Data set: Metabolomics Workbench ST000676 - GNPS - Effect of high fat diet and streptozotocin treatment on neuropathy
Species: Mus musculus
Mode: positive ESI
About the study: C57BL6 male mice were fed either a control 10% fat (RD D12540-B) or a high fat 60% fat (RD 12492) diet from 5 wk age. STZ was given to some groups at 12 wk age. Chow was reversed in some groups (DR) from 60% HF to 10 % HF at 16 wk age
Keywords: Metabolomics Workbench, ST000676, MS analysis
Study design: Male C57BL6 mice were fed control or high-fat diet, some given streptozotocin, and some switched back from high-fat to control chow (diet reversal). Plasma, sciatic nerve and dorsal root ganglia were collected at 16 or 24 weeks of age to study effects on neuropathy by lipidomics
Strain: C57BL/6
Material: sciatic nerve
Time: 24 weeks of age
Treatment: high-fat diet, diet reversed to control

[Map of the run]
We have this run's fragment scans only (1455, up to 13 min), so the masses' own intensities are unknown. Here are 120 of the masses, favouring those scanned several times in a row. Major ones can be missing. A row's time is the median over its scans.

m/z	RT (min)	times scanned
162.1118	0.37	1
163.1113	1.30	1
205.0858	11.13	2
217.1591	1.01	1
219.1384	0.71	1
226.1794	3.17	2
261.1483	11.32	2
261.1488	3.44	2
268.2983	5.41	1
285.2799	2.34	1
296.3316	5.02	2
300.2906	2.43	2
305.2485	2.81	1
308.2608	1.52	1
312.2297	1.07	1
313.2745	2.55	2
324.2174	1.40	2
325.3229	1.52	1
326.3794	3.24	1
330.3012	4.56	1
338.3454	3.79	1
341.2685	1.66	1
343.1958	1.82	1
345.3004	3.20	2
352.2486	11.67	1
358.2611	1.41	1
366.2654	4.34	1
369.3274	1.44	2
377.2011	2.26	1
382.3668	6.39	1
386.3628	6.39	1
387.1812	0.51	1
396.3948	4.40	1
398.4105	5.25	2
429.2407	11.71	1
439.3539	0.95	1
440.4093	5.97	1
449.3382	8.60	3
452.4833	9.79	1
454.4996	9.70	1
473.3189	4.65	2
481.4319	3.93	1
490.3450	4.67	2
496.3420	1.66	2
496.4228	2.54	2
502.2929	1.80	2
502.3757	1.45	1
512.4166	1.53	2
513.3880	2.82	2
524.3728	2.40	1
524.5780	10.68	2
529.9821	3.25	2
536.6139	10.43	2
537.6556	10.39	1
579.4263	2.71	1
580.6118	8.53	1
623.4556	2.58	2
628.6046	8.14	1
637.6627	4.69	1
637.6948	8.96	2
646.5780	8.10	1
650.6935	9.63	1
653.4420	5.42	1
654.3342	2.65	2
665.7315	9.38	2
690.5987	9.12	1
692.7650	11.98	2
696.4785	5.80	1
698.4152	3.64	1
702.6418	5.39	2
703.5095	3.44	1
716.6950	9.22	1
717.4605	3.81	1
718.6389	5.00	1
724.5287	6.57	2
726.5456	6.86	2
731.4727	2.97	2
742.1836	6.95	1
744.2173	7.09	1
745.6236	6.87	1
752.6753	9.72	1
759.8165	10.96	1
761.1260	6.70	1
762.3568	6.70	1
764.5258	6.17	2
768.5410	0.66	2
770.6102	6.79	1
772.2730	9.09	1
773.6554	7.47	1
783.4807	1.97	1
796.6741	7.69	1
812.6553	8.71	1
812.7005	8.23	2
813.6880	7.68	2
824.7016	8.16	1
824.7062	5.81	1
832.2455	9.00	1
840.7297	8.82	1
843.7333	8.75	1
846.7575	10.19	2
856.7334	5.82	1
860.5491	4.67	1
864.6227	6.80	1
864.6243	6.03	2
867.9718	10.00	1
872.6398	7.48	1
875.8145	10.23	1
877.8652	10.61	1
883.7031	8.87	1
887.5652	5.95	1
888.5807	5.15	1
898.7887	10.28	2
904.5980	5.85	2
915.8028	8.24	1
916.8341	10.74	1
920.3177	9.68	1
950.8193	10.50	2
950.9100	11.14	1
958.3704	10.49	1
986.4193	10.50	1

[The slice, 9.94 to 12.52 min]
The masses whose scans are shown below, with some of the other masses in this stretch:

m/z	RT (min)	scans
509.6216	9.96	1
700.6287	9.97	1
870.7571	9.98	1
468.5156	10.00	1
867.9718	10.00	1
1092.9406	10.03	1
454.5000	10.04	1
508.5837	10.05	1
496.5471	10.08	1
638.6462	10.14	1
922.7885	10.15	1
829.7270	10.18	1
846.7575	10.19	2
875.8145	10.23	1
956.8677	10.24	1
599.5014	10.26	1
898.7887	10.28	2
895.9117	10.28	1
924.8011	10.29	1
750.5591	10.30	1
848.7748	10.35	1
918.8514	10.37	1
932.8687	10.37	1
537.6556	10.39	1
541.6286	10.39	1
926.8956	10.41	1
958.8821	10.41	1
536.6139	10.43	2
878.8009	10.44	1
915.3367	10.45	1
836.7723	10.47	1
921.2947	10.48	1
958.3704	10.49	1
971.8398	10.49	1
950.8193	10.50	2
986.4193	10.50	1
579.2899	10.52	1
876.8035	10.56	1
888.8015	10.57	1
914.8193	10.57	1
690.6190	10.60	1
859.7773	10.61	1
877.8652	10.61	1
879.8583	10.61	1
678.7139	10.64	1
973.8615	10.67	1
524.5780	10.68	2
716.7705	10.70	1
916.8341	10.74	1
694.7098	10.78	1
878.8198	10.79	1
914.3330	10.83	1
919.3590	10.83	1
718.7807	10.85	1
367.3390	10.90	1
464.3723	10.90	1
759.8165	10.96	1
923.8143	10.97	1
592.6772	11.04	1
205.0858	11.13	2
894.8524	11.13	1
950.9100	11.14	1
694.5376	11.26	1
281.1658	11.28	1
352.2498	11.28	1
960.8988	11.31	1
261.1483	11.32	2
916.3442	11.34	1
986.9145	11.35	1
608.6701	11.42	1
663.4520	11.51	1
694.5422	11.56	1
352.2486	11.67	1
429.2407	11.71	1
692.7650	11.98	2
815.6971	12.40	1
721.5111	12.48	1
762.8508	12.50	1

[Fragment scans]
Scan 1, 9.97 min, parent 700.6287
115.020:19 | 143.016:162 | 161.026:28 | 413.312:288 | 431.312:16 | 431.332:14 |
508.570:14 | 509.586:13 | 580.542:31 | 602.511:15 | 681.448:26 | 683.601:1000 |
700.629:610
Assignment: Tentatively octadecyl 3-(3-octadecoxy-3-oxopropyl)sulfanylpropanoate, CCCCCCCCCCCCCCCCCCOC(=O)CCSCCC(=O)OCCCCCCCCCCCCCCCCCC or a related isomer (C42H82O4S, [M+NH4]+). (p = 0.52).
Fragment ions: m/z 143.016 C6H7O2S+ | m/z 683.601 C42H83O4S+ (NH3 lost) | m/z 700.629 C42H86NO4S+ precursor

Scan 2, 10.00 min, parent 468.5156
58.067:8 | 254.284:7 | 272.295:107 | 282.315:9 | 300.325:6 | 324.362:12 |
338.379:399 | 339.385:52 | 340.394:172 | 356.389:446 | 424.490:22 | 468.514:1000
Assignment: Likely formula C31H66NO ([M]+, ion C31H66NO+). (p = 0.85).
Fragment ions: m/z 272.295 C17H38NO+ | m/z 338.379 C23H48N+ | m/z 340.394 C23H50N+ | m/z 356.389 C23H50NO+ | m/z 424.490 C29H62N+ (C2H4O lost) | m/z 468.514 C31H66NO+ precursor

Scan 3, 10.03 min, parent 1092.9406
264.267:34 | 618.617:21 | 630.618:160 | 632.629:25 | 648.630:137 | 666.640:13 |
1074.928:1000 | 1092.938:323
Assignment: Likely formula C66H125NO10 ([M+H]+, ion C66H126NO10+). (p = 0.99). Class: Sphingolipids.
Fragment ions: m/z 630.618 C42H80NO2+ | m/z 648.630 C42H82NO3+ | m/z 1074.928 C66H124NO9+ (H2O lost) | m/z 1092.938 C66H126NO10+ precursor
Candidates for C66H125NO10 [M+H]+, with the chance of each: CCCCCCC=CCCCCCCCCCC(=O)OC1C(OCC(NC(=O)C(O)CCCCCCCCCCCCCCCCCCCCCC)C(O)C=CCCCCCCCCCCCCC)OC(CO)C(O)C1O, p=15% | other, p=85%

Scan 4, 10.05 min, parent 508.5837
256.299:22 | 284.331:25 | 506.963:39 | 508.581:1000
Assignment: The ion is C35H74N+. (p = 0.94). Class: Organonitrogen compounds.
Fragment ions: m/z 256.299 C17H38N+ | m/z 284.331 C19H42N+ | m/z 508.581 C35H74N+ precursor
Candidates, with the chance of each: N-hexadecyl-N-methyloctadecan-1-amine, CCCCCCCCCCCCCCCCCCN(C)CCCCCCCCCCCCCCCC as [M+H]+, p=33% | heptadecyl-hexadecyl-dimethylazanium, CCCCCCCCCCCCCCCCC[N+](C)(C)CCCCCCCCCCCCCCCC as [M]+, p=4% | other, p=63%

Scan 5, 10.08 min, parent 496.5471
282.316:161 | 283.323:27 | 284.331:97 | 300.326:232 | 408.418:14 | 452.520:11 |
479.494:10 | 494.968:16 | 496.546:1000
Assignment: Likely formula C33H70NO ([M]+, ion C33H70NO+). (p = 0.86).
Fragment ions: m/z 282.316 C19H40N+ | m/z 284.331 C19H42N+ | m/z 300.326 C19H42NO+ | m/z 452.520 C31H66N+ (C2H4O lost) | m/z 496.546 C33H70NO+ precursor
Candidates for C33H70NO [M]+, with the chance of each: CCCCCCCCCCCCCCCC[N+](C)(CCO)CCCCCCCCCCCCCC (in silico), p=15% | 3-hydroxybutyl-methyl-di(tetradecyl)azanium, CCCCCCCCCCCCCC[N+](C)(CCCCCCCCCCCCCC)CCC(C)O, p=5% | CCCCCCCCCCCCCCCC[N+](C)(CCCCCCCCCCCCCC)C(C)O (in silico), p=4% | other, p=76%

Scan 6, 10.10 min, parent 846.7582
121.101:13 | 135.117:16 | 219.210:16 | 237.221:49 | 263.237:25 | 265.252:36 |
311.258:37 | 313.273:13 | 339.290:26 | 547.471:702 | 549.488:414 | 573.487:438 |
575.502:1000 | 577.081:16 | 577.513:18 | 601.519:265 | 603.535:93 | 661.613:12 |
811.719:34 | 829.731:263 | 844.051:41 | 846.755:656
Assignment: Level 3: TG 50:3 | C53H96O6 | [M+NH4]+.
Fragment ions: m/z 237.221 C16H29O+ | m/z 547.471 C35H63O4+ | m/z 549.488 C35H65O4+ | m/z 573.487 C37H65O4+ | m/z 575.502 C37H67O4+ | m/z 601.519 C39H69O4+ | m/z 603.535 C39H71O4+ | m/z 829.731 C53H97O6+ (NH3 lost) | m/z 846.755 C53H100NO6+ precursor

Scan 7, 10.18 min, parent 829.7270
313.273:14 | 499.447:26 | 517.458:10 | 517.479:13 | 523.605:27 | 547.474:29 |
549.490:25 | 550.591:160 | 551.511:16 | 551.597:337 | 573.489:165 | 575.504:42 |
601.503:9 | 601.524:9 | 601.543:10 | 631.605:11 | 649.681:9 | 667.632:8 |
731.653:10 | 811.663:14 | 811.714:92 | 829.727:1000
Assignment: Appears at about the same time as scan 6, and the two masses fit one molecule, C53H96O6, as [M+NH4]+ there and [M+H]+ here. The ion is then C53H97O6+.

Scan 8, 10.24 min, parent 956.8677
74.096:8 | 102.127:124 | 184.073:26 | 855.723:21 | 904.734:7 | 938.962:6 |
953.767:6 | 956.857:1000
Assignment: Ion formula probably C61H114NO6+. (p = 0.73)

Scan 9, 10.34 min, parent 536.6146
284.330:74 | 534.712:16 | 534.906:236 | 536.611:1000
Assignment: Likely formula C37H78N ([M]+, ion C37H78N+).

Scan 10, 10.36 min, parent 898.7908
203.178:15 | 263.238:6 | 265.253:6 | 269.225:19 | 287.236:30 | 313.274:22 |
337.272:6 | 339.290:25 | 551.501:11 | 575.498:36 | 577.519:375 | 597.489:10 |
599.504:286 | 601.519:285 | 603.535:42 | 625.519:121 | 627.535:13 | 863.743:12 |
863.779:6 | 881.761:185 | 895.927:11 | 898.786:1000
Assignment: triacylglycerol; TG 54:5; C57H100O6; [M+NH4]+.
Fragment ions: m/z 269.225 C20H29+ | m/z 287.236 C20H31O+ | m/z 313.274 C19H37O3+ | m/z 339.290 C21H39O3+ | m/z 577.519 C37H69O4+ | m/z 599.504 C39H67O4+ | m/z 601.519 C39H69O4+ | m/z 603.535 C39H71O4+ | m/z 625.519 C41H69O4+ | m/z 881.761 C57H101O6+ (NH3 lost) | m/z 898.786 C57H104NO6+ precursor

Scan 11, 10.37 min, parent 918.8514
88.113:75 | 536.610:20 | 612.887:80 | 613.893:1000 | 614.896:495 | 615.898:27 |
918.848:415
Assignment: Ion formula probably C58H112NO6+. A better scan would help confirm this. Much of the strong signal is not assigned to this ion.

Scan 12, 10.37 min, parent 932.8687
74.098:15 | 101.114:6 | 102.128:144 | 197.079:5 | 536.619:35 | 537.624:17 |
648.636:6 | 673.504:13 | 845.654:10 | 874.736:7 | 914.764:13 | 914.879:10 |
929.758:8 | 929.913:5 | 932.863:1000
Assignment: Ion formula probably C59H114NO6+. A better scan would help confirm this. (p = 0.73)

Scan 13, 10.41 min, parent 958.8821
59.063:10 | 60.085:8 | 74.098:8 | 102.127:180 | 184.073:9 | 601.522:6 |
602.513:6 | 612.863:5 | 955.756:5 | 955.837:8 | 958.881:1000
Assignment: Ion formula probably C61H116NO6+. (p = 0.74)

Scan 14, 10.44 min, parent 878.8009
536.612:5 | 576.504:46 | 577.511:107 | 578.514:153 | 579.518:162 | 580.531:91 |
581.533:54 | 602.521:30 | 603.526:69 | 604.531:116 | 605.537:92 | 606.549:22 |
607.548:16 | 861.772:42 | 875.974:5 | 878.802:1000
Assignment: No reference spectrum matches. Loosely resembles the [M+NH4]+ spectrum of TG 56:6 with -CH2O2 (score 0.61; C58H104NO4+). No confident formula. Precursor loses NH3 to 861.772.

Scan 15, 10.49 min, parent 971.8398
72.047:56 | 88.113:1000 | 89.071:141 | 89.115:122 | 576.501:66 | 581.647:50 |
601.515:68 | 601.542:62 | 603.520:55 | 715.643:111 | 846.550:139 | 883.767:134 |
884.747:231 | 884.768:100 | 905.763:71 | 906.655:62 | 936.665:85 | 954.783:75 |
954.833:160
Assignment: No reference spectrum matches. No confident formula. Low-mass fragments fit 89.071 C3H9N2O+, 88.113 C5H14N+.

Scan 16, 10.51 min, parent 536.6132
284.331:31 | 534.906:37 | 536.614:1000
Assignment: Likely formula C37H78N ([M]+, ion C37H78N+).

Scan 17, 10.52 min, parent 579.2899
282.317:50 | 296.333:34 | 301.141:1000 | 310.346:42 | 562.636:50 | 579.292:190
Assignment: Ion formula probably C32H44NaO8+. A better scan would help confirm this. (p = 0.74)

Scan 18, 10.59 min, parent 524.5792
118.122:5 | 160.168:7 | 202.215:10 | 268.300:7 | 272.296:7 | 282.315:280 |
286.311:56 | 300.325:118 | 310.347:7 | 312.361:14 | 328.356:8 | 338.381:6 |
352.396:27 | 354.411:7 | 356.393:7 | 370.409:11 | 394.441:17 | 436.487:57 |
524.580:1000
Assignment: The ion is C35H74NO+. (p = 0.99).
Fragment ions: m/z 282.315 C19H40N+ | m/z 286.311 C18H40NO+ | m/z 300.325 C19H42NO+ | m/z 312.361 C21H46N+ | m/z 352.396 C24H50N+ | m/z 394.441 C27H56N+ | m/z 436.487 C30H62N+ (C5H12O lost) | m/z 524.580 C35H74NO+ precursor
Candidates for C35H74NO [M]+, with the chance of each: dihexadecyl-(2-hydroxyethyl)-methylazanium, CCCCCCCCCCCCCCCC[N+](C)(CCO)CCCCCCCCCCCCCCCC, p=6% | CCCCCCCCCCCCCCCCC[N+](C)(O)CCCCCCCCCCCCCCCCC (in silico), p=4% | other, p=90%

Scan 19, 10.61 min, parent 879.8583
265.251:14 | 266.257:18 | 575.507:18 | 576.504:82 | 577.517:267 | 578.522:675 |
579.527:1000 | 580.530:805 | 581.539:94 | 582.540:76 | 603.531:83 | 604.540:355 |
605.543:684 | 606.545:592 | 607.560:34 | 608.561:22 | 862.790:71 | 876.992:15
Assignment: Ion formula probably C56H112NO5+. The selected precursor is its M+1 isotope peak.

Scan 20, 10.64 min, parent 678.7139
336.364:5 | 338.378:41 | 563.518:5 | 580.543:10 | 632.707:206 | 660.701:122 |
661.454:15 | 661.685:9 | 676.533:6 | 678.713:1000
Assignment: Likely inorganic or metal-containing ion. (p = 0.80)

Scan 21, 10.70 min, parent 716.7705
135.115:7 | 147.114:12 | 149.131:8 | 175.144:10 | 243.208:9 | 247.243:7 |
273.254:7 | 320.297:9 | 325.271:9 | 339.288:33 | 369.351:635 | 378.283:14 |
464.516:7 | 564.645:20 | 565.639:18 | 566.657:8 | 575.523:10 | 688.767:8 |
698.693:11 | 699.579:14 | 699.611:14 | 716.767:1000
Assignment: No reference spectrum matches. Candidate ion formulas, none certain: C49H98NO+ 0.30.

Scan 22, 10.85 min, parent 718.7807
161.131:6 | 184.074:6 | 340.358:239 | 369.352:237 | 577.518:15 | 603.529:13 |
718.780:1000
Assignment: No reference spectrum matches. Candidate ion formulas, none certain: C49H100NO+ 0.74.

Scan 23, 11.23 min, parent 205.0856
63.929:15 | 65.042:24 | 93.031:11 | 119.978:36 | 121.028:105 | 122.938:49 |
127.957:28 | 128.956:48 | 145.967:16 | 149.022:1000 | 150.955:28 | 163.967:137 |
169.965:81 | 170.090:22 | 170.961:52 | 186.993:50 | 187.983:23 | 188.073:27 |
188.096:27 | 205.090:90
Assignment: Likely Monobutyl phthalate, CCCCOC(=O)c1ccccc1C(=O)O or a close isomer (C12H14O4, [M+H-H2O]+). (p = 0.82). Class: Benzene and substituted derivatives.
Fragment ions: m/z 121.028 C7H5O2+ (C5H8O lost) | m/z 149.022 C8H5O3+ (C4H8 lost)
Candidates for C12H14O4 [M+H-H2O]+, with the chance of each: Monobutyl phthalate, CCCCOC(=O)c1ccccc1C(=O)O, p=39% | other, p=61%

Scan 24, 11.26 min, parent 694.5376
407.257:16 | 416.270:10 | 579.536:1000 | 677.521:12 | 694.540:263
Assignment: Ion formula probably C37H77NO8P+. This ion alone may not settle the call.

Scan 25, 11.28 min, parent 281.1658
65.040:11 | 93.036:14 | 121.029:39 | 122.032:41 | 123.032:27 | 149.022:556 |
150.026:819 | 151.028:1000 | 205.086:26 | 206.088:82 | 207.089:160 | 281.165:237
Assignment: Ion formula probably C16H23O4+. The selected precursor is its M+2 isotope peak.

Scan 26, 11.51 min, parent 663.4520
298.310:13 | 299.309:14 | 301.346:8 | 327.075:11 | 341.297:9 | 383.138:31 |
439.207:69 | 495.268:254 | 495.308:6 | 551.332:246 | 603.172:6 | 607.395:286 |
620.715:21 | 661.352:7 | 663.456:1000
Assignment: Putatively Tris(2,4-di-tert-butylphenyl)phosphate (C42H63O4P, [M+H]+): CC(C)(C)c1cc(C(C)(C)C)ccc1OP(=O)(Oc1ccc(C(C)(C)C)cc1C(C)(C)C)Oc1ccc(C(C)(C)C)cc1C(C)(C)C. Belongs to Organic phosphoric acids and derivatives.
Fragment ions: m/z 383.138 C22H24O4P+ | m/z 495.268 C30H40O4P+ | m/z 551.332 C34H48O4P+ | m/z 607.395 C38H56O4P+ (C4H8 lost) | m/z 663.456 C42H64O4P+ precursor

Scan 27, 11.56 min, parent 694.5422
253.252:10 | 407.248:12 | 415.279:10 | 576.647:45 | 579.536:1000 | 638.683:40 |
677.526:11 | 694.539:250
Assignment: Ion formula probably C37H77NO8P+. This ion alone may not settle the call.

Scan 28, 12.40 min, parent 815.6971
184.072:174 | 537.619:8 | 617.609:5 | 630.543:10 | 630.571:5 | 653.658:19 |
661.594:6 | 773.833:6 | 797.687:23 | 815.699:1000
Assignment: Ion formula probably C47H94N2O6P+. The selected precursor is its M+2 isotope peak.

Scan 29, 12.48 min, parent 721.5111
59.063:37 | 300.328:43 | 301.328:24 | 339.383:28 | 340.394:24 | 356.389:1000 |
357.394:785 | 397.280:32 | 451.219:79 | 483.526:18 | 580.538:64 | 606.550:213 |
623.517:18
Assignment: Ion formula probably C44H70N2O4P+. This ion alone may not settle the call. (p = 0.53).
Fragment ions: m/z 356.389 C23H50NO+ | m/z 606.550 C41H70N2O+•

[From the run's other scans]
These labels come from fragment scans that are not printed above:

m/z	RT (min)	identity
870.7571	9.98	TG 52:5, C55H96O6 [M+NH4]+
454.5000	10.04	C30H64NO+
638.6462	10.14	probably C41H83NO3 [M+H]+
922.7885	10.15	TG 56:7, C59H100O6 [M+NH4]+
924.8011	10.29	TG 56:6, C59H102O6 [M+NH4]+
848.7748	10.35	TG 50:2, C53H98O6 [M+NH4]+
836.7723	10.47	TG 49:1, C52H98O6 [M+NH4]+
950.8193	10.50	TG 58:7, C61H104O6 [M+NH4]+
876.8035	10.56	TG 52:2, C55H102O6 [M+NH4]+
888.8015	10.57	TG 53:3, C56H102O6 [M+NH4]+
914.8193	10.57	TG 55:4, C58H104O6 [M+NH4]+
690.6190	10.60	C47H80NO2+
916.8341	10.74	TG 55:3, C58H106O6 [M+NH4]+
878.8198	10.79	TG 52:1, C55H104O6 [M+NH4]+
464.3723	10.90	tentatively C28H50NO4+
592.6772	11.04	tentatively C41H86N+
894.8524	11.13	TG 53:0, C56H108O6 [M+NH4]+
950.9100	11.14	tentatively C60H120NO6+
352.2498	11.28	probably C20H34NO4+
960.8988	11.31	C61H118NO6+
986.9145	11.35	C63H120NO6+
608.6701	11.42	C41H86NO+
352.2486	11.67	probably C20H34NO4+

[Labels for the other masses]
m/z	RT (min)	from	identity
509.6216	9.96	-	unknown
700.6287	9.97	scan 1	tentatively octadecyl 3-(3-octadecoxy-3-oxopropyl)sulfanylpropanoate or an isomer, C42H82O4S [M+NH4]+, usually a lab contaminant
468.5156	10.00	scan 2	probably C31H66NO [M]+
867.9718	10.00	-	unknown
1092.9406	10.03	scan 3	probably C66H125NO10 [M+H]+
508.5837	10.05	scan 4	C35H74N+
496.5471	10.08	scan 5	probably C33H70NO [M]+
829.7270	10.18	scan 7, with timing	probably [M+H]+ of the molecule that gives 846.7575 (TG 50:3)
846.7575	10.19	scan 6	TG 50:3, C53H96O6 [M+NH4]+
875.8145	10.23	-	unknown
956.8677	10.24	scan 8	tentatively C61H114NO6+
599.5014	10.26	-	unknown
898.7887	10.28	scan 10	TG 54:5, C57H100O6 [M+NH4]+
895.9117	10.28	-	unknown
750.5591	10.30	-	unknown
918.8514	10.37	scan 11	tentatively C58H112NO6+ (the spectrum may be mixed)
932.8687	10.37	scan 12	tentatively C59H114NO6+
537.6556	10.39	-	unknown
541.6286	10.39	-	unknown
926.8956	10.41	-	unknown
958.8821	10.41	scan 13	tentatively C61H116NO6+
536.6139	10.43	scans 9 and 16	probably C37H78N [M]+
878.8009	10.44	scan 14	unknown
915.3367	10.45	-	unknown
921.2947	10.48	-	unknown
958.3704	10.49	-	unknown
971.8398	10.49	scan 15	unknown
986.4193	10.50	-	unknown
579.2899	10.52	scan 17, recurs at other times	tentatively C32H44NaO8+ (perhaps background, or a peak's tail)
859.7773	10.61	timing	probably [M+H]+ of the molecule that gives 876.8035 (TG 52:2)
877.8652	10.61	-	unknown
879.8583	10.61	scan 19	perhaps an isotope peak of C56H112NO5+
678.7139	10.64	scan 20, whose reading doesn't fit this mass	unknown
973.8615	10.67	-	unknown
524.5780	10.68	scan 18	C35H74NO+
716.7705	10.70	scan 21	unknown
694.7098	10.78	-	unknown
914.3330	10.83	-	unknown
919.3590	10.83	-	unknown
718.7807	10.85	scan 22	unknown
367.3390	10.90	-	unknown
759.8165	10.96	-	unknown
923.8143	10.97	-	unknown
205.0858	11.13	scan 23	likely Monobutyl phthalate or an isomer, C12H14O4 [M+H-H2O]+, usually a lab contaminant
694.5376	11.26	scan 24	tentatively C37H77NO8P+
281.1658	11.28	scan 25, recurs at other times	perhaps an isotope peak of C16H23O4+ (perhaps background, or a peak's tail)
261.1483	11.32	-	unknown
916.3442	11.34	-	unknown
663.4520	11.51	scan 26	putatively Tris(2,4-di-tert-butylphenyl)phosphate, C42H63O4P [M+H]+, usually a lab contaminant
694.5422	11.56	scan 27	tentatively C37H77NO8P+
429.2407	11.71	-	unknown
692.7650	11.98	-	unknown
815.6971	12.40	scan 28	perhaps an isotope peak of C47H94N2O6P+
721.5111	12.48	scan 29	tentatively C44H70N2O4P+
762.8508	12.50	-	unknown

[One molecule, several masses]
- At 10.19 min, 2 masses probably come from one molecule, TG 50:3 (C53H96O6): 846.7575 [M+NH4]+ and 829.7270 [M+H]+.
- At 10.56 min, 2 masses probably come from one molecule, TG 52:2 (C55H102O6): 876.8035 [M+NH4]+ and 859.7773 [M+H]+.